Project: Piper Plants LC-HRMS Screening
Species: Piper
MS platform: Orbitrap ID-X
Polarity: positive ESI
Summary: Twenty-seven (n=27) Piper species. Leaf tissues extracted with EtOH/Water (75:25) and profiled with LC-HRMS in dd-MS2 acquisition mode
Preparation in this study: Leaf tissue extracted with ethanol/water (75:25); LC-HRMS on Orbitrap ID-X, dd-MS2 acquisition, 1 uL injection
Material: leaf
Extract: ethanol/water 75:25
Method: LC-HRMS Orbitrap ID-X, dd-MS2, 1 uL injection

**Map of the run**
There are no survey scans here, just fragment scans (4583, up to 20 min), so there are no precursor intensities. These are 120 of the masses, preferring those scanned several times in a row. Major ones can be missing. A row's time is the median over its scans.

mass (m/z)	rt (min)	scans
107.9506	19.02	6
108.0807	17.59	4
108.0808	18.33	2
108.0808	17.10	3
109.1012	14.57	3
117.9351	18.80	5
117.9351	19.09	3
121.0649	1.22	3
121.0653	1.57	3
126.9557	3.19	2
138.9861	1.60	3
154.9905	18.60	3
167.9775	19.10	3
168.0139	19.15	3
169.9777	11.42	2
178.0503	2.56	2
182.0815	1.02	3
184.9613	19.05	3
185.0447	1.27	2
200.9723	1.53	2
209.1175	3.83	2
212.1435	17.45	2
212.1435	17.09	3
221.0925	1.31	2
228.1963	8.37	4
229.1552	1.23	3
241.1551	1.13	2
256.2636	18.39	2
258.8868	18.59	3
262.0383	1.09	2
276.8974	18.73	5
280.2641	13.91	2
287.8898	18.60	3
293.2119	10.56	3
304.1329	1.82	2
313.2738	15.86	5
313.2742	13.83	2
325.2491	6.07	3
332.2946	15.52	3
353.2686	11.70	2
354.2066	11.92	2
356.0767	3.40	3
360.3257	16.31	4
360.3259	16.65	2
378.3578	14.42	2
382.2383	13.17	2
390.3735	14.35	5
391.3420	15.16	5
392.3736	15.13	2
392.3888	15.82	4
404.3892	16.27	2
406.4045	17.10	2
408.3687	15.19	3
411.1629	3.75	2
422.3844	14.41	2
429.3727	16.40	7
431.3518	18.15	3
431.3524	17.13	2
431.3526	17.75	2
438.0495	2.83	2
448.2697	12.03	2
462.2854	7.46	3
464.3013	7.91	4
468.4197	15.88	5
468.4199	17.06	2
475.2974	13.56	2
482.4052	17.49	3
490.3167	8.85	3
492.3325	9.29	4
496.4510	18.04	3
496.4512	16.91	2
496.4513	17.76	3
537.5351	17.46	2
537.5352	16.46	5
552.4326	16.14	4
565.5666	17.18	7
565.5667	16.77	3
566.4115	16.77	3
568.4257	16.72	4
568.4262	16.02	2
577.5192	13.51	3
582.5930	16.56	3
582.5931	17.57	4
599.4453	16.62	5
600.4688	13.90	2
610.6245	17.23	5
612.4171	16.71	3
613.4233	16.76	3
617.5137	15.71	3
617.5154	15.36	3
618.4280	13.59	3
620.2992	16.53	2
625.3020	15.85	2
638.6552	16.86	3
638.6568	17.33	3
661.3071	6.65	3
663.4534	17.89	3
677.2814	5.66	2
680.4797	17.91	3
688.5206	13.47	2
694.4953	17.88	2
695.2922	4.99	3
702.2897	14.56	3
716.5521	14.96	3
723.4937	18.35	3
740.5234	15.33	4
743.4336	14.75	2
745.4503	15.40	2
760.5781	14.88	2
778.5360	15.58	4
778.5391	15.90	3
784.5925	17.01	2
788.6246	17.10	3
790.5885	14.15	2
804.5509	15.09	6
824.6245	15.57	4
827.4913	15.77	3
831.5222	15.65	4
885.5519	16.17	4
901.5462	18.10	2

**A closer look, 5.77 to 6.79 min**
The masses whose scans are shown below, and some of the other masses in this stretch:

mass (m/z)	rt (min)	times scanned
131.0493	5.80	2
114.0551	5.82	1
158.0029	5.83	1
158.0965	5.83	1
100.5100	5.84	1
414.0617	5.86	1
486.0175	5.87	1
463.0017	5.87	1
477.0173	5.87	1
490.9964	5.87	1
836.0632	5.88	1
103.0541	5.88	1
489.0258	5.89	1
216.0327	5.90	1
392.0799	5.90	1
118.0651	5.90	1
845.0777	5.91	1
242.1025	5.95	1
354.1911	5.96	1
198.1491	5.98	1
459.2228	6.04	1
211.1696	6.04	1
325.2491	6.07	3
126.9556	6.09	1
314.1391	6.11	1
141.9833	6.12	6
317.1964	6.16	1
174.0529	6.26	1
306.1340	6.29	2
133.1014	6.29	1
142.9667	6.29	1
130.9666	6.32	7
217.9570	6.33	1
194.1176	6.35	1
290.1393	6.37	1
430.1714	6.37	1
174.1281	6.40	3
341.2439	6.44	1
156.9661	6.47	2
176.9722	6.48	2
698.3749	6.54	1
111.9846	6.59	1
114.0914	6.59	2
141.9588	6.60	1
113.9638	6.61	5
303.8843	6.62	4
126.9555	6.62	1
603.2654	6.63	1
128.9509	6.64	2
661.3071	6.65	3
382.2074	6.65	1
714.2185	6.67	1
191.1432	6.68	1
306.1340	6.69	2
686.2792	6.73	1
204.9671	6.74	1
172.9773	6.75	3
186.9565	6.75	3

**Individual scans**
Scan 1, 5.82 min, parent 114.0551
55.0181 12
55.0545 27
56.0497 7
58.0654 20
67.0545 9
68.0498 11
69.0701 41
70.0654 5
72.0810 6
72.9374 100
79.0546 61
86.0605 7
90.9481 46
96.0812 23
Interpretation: Neutral losses: CH2O2 to 68.0498. Assigned ions: 58.0654 C3H8N+, 55.0545 C4H7+. Tentative composition C5H8NO2+. Much of the strong signal is not assigned to this ion.

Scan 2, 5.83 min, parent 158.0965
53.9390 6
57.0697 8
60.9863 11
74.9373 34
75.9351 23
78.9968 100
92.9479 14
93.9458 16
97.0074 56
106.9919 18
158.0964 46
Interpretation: Tentative composition C11H12N+. This ion alone may not settle the call. Much of the strong signal is not assigned to this ion.

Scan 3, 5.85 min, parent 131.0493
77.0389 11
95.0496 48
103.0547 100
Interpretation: Assigned ions: 103.0547 C8H7+, 77.0389 C6H5+. The ion is C9H7O+.

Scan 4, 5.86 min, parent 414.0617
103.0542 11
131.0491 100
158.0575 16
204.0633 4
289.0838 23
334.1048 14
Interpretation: Neutral losses: SO3 to 334.1048. Formula candidates: C18H15F3NO5S+ 0.58. Top candidate: [M+H]+ of C18H14F3NO5S. If C18H15F3NO5S+: assigned product ions: 289.0838 C17H12F3O+, 131.0491 C9H7O+. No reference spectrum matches.

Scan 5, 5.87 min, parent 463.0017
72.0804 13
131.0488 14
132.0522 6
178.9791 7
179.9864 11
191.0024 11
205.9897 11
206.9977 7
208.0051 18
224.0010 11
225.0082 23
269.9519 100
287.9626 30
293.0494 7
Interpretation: Small ions: 72.0804 C4H10N+. Formula candidates: C17H11N4O8S2+ 0.11. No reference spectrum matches.

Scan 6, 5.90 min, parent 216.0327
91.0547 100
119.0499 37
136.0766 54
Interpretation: Neutral losses: SO3 to 136.0766. Small ions: 91.0547 C7H7+. Possible markers: 91.0547 (benzyl or tropylium). Formula: undetermined. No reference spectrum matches.

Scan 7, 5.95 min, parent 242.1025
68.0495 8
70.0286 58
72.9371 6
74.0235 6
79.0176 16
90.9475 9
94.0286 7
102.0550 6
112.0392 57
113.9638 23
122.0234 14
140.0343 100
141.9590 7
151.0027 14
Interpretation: Assigned product ions: 140.0343 C6H6NO3+, 122.0234 C6H4NO2+, 112.0392 C5H6NO2+, 79.0176 C5H3O+, 70.0286 C3H4NO+, 68.0495 C4H6N+. Ion C11H16NO5+, likely [M+H]+ of C11H15NO5; structure open.
Ranked candidates for C11H15NO5 [M+H]+: CCOC(=O)C1NC(=O)C2C(C(=O)OCC)C12 (in silico), p=0.05 | diethyl 4-oxo-2,3-dihydro-1H-pyridine-2,6-dicarboxylate, CCOC(=O)C1=CC(=O)CC(C(=O)OCC)N1, p=0.03 | CCOC(=O)C1=CC(=O)NC(C(=O)OCC)C1 (in silico), p=0.03 | other, p=0.89

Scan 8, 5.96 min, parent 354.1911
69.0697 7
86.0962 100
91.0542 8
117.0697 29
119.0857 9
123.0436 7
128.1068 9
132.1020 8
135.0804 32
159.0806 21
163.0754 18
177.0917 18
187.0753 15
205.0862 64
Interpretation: Assigned ions: 205.0862 C12H13O3+, 135.0804 C9H11O+, 117.0697 C9H9+, 86.0962 C5H12N+. Ion C18H28NO6+, likely [M+H]+ of C18H27NO6; structure open.

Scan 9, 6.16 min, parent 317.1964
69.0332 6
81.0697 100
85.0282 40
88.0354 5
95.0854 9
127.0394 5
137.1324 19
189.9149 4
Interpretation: Fragments: 137.1324 C10H17+, 127.0394 C6H7O3+, 95.0854 C7H11+, 85.0282 C4H5O2+, 81.0697 C6H9+, 69.0332 C4H5O+. Ion C16H29O6+, likely [M+H]+ of C16H28O6; structure open.

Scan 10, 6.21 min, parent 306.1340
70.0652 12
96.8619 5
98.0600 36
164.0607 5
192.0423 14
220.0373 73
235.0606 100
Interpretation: Fragment formulas: 235.0606 C12H11O5+, 98.0600 C5H8NO+, 70.0652 C4H8N+. [M+H]+ of C16H19NO5; a weak lead is COc1c(C=CC(=O)N2CCCC2)cc2c(c1OC)OCO2 or something close to it.
Ranked candidates for C16H19NO5 [M+H]+: COc1c(C=CC(=O)N2CCCC2)cc2c(c1OC)OCO2, p=0.29 | COc1cc(C=CC(=O)N2CCCC2)c(OC)c2c1OCO2, p=0.29 | other, p=0.42

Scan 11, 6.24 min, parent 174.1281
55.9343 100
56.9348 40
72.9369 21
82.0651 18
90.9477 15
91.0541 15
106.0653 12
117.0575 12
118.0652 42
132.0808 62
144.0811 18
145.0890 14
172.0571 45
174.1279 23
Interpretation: Neutral losses: C3H6 to 132.0808, C4H8 to 118.0652, C5H8 to 106.0653. Peaks explained: 144.0811 C10H10N+, 132.0808 C9H10N+, 118.0652 C8H8N+, 106.0653 C7H8N+, 91.0541 C7H7+, 82.0651 C5H8N+. Ion C12H16N+, likely [M+H]+ of C12H15N; structure open. Much of the strong signal is not assigned to this ion.

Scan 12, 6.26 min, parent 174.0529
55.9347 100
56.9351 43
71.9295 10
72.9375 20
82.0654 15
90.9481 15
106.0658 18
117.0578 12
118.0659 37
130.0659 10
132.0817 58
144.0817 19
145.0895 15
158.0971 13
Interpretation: Small ions: 82.0654 C5H8N+. Formula: undetermined. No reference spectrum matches.

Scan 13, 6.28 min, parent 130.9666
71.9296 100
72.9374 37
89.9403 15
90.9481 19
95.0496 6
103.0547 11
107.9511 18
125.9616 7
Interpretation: Likely inorganic or metal-containing ion.

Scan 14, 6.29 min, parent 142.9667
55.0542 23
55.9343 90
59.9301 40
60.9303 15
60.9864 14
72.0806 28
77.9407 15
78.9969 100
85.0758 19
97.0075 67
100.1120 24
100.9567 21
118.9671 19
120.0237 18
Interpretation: Neutral losses: C2H2O to 100.9567. Formula: undetermined. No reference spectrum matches.

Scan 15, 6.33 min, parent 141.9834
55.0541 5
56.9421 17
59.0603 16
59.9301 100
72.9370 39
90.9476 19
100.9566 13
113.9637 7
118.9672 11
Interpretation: Likely inorganic or metal-containing ion.

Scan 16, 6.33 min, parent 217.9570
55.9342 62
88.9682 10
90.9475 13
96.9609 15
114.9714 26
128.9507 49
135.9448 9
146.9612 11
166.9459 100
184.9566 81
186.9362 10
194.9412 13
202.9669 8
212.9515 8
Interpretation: Likely inorganic or metal-containing ion.

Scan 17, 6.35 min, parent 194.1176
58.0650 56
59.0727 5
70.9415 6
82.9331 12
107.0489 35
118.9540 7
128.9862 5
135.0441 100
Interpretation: Neutral losses: C3H9N to 135.0441. Assigned ions: 135.0441 C8H7O2+, 107.0489 C7H7O+, 58.0650 C3H8N+. [M]+ of C11H16NO2; a weak lead is (4-carboxyphenyl)methyl-trimethylazanium, C[N+](C)(C)Cc1ccc(C(=O)O)cc1 or something close to it.
Ranked candidates for C11H16NO2 [M]+: (4-carboxyphenyl)methyl-trimethylazanium, C[N+](C)(C)Cc1ccc(C(=O)O)cc1, p=0.47 | (3-carboxyphenyl)methyl-trimethylazanium, C[N+](C)(C)Cc1cccc(C(=O)O)c1, p=0.06 | other, p=0.47

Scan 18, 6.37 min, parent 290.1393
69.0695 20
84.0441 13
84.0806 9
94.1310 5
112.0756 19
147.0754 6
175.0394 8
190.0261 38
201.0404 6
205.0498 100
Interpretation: Fragment formulas: 205.0498 C11H9O4+, 112.0756 C6H10NO+, 84.0441 C4H6NO+, 69.0695 C5H9+. [M+H]+ of C16H19NO4; a weak lead is COc1cc2c(cc1C=CC(=O)N1CCCCC1)OCO2 or something close to it.
Ranked candidates for C16H19NO4 [M+H]+: COc1cc2c(cc1C=CC(=O)N1CCCCC1)OCO2, p=0.40 | COc1cc(C=CC(=O)N2CCCCC2)cc2c1OCO2, p=0.04 | other, p=0.56

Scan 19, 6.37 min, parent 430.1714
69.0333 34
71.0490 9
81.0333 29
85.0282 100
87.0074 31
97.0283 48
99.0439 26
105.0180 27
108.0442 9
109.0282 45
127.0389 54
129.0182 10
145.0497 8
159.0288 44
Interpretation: Fragments: 159.0288 C6H7O5+, 127.0389 C6H7O3+, 109.0282 C6H5O2+, 97.0283 C5H5O2+, 85.0282 C4H5O2+, 69.0333 C4H5O+. Ion C19H28NO10+, likely [M+NH4]+ of C19H24O10; structure open.
Ranked candidates for C19H24O10 [M+NH4]+: C=CCc1ccc(OC2OC(COC(=O)CC(=O)O)C(O)C(O)C2O)c(OC)c1, p=0.26 | other, p=0.74

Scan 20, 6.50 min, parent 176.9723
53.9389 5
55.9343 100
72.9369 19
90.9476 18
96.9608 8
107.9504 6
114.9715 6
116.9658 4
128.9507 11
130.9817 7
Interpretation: Likely inorganic or metal-containing ion.

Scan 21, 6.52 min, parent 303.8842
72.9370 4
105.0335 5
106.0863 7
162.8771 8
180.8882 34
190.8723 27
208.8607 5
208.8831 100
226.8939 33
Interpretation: Likely inorganic or metal-containing ion.

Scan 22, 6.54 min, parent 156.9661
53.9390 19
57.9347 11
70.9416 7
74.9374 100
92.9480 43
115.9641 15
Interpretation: Likely inorganic or metal-containing ion.

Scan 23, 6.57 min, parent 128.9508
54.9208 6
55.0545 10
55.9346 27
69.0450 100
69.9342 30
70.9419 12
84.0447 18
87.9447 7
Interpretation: Tentative composition C2H3Cl2O2+. The call may need more than this one scan. Much of the strong signal is not assigned to this ion.

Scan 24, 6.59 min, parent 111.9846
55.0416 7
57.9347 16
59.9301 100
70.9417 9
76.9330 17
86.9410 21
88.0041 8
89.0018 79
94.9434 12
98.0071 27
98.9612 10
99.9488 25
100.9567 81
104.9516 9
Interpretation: Likely inorganic or metal-containing ion.

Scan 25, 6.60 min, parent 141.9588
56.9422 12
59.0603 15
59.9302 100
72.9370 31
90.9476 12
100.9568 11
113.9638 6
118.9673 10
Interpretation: Likely inorganic or metal-containing ion.

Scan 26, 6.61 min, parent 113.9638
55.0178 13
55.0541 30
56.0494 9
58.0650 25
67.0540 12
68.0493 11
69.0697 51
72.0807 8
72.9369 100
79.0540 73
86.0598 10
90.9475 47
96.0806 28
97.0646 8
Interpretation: Likely iron adduct ion: FeC2H4NO+. A better scan would help confirm this.

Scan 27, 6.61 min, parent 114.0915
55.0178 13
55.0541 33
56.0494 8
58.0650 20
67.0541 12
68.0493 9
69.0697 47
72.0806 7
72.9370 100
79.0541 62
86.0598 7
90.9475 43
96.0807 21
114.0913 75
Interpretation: Neutral losses: H2O to 96.0807, H2O + NH3 to 79.0541, CH3NO to 69.0697, C3H9N to 55.0178. Peaks explained: 96.0807 C6H10N+, 79.0541 C6H7+, 69.0697 C5H9+, 58.0650 C3H8N+, 55.0541 C4H7+, 55.0178 C3H3O+. Ion C6H12NO+, likely [M+H]+ of C6H11NO; structure open.
Ranked candidates: Caprolactam, OC1=NCCCCC1 as [M+H]+, p=0.12 | Aminocaproic acid, NCCCCCC(=O)O as [M+H-H2O]+, p=0.04 | Leucine, CC(C)CC(N)C(=O)O as [M+H-H2O]+, p=0.04 | 3-iminohexan-2-one, CCCC(=N)C(C)=O as [M+H]+, p=0.03 | other, p=0.77

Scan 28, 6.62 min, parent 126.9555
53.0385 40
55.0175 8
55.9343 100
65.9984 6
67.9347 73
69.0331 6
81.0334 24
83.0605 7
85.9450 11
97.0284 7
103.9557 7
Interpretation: Formula: undetermined. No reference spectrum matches.

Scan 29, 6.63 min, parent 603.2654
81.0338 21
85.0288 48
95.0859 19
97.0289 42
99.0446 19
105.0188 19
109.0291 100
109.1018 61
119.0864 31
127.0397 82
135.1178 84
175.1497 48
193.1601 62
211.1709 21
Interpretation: The ion is C28H43O14+. A better scan would help confirm this.

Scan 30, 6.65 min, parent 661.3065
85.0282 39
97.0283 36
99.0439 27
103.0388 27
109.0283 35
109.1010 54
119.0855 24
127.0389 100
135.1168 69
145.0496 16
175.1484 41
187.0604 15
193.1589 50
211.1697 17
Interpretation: Peaks explained: 135.1168 C10H15+, 127.0389 C6H7O3+, 109.1010 C8H13+. The ion is C31H49O15+.

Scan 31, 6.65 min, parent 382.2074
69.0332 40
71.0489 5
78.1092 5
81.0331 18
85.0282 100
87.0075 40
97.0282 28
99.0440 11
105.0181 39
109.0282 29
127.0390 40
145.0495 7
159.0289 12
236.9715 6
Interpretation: Peaks explained: 127.0390 C6H7O3+, 85.0282 C4H5O2+. Ion C16H32NO9+, likely [M+NH4]+ of C16H28O9; structure open.

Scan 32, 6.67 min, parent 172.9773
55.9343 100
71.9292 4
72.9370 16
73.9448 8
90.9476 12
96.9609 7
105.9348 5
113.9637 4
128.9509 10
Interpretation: Likely inorganic or metal-containing ion.

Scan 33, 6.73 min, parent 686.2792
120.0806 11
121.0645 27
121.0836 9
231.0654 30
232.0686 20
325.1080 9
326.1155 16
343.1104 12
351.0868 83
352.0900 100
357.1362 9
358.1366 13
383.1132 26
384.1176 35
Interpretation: Small ions: 121.0645 C8H9O+, 120.0806 C8H10N+. Formula: undetermined. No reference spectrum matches.

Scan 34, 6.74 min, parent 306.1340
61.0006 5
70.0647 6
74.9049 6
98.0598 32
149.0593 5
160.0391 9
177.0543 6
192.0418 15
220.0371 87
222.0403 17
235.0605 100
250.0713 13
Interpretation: Neutral losses: C4H8 to 250.0713. Fragment formulas: 250.0713 C12H12NO5+, 235.0605 C12H11O5+, 160.0391 C9H6NO2+, 98.0598 C5H8NO+. [M+H]+ of C16H19NO5; a weak lead is COc1c(C=CC(=O)N2CCCC2)cc2c(c1OC)OCO2 or something close to it.
Ranked candidates for C16H19NO5 [M+H]+: COc1c(C=CC(=O)N2CCCC2)cc2c(c1OC)OCO2, p=0.28 | COc1cc(C=CC(=O)N2CCCC2)c(OC)c2c1OCO2, p=0.28 | other, p=0.44

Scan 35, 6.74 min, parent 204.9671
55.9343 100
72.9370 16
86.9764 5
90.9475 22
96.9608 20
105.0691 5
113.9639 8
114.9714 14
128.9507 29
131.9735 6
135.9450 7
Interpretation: Likely inorganic or metal-containing ion.

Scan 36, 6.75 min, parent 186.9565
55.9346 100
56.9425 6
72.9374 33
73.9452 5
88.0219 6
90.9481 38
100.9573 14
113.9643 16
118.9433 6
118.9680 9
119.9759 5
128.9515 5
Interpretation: Likely inorganic or metal-containing ion.

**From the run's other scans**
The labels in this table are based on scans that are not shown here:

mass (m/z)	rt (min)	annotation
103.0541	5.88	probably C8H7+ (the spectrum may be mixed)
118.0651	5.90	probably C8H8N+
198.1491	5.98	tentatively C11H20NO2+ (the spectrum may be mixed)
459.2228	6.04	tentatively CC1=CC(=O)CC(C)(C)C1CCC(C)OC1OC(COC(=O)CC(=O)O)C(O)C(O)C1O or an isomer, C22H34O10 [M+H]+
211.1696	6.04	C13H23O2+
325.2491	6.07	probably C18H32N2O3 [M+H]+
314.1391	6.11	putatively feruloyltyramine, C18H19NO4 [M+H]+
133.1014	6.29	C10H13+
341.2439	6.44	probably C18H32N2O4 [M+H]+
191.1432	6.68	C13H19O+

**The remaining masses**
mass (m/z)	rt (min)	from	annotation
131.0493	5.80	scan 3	C9H7O+
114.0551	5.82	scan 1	tentatively C5H8NO2+ (the spectrum may be mixed)
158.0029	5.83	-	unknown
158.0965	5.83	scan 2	tentatively C11H12N+ (the spectrum may be mixed)
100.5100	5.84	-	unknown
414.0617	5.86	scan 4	unknown
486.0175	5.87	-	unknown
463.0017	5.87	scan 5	unknown
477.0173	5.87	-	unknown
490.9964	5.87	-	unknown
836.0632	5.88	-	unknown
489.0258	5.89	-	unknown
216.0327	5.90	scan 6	unknown
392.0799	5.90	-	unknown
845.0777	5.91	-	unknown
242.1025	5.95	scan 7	probably C11H15NO5 [M+H]+
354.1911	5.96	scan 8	probably C18H27NO6 [M+H]+
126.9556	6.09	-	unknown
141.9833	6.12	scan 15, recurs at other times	probably an inorganic or metal-containing ion (perhaps background, or a peak's tail)
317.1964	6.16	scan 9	probably C16H28O6 [M+H]+
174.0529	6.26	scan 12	unknown
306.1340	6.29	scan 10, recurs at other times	tentatively COc1c(C=CC(=O)N2CCCC2)cc2c(c1OC)OCO2 or an isomer, C16H19NO5 [M+H]+ (perhaps background, or a peak's tail)
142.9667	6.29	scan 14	unknown
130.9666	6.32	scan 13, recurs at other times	probably an inorganic or metal-containing ion (perhaps background, or a peak's tail)
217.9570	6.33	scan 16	probably an inorganic or metal-containing ion
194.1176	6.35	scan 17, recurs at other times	tentatively (4-carboxyphenyl)methyl-trimethylazanium or an isomer, C11H16NO2 [M]+, usually a lab contaminant (perhaps background, or a peak's tail)
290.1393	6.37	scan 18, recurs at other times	tentatively COc1cc2c(cc1C=CC(=O)N1CCCCC1)OCO2 or an isomer, C16H19NO4 [M+H]+ (perhaps background, or a peak's tail)
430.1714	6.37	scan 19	probably C19H24O10 [M+NH4]+
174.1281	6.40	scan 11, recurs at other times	probably C12H15N [M+H]+ (the spectrum may be mixed) (perhaps background, or a peak's tail)
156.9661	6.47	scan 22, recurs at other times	probably an inorganic or metal-containing ion (perhaps background, or a peak's tail)
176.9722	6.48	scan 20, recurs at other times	probably an inorganic or metal-containing ion (perhaps background, or a peak's tail)
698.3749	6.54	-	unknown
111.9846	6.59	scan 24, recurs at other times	probably an inorganic or metal-containing ion (perhaps background, or a peak's tail)
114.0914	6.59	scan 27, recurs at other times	probably C6H11NO [M+H]+ (perhaps background, or a peak's tail)
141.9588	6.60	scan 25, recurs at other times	probably an inorganic or metal-containing ion (perhaps background, or a peak's tail)
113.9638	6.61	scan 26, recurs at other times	probably an iron adduct ion (perhaps background, or a peak's tail)
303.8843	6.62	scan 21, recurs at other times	probably an inorganic or metal-containing ion (perhaps background, or a peak's tail)
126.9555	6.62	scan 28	unknown
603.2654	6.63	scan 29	probably C28H43O14+
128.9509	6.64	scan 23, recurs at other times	tentatively C2H3Cl2O2+ (the spectrum may be mixed) (perhaps background, or a peak's tail)
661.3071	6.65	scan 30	C31H49O15+
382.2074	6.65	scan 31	probably C16H28O9 [M+NH4]+
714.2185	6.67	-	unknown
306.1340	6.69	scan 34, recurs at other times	tentatively COc1c(C=CC(=O)N2CCCC2)cc2c(c1OC)OCO2 or an isomer, C16H19NO5 [M+H]+ (perhaps background, or a peak's tail)
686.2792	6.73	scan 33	unknown
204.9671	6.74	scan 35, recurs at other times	probably an inorganic or metal-containing ion (perhaps background, or a peak's tail)
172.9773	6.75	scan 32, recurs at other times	probably an inorganic or metal-containing ion (perhaps background, or a peak's tail)
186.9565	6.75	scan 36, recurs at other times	probably an inorganic or metal-containing ion (perhaps background, or a peak's tail)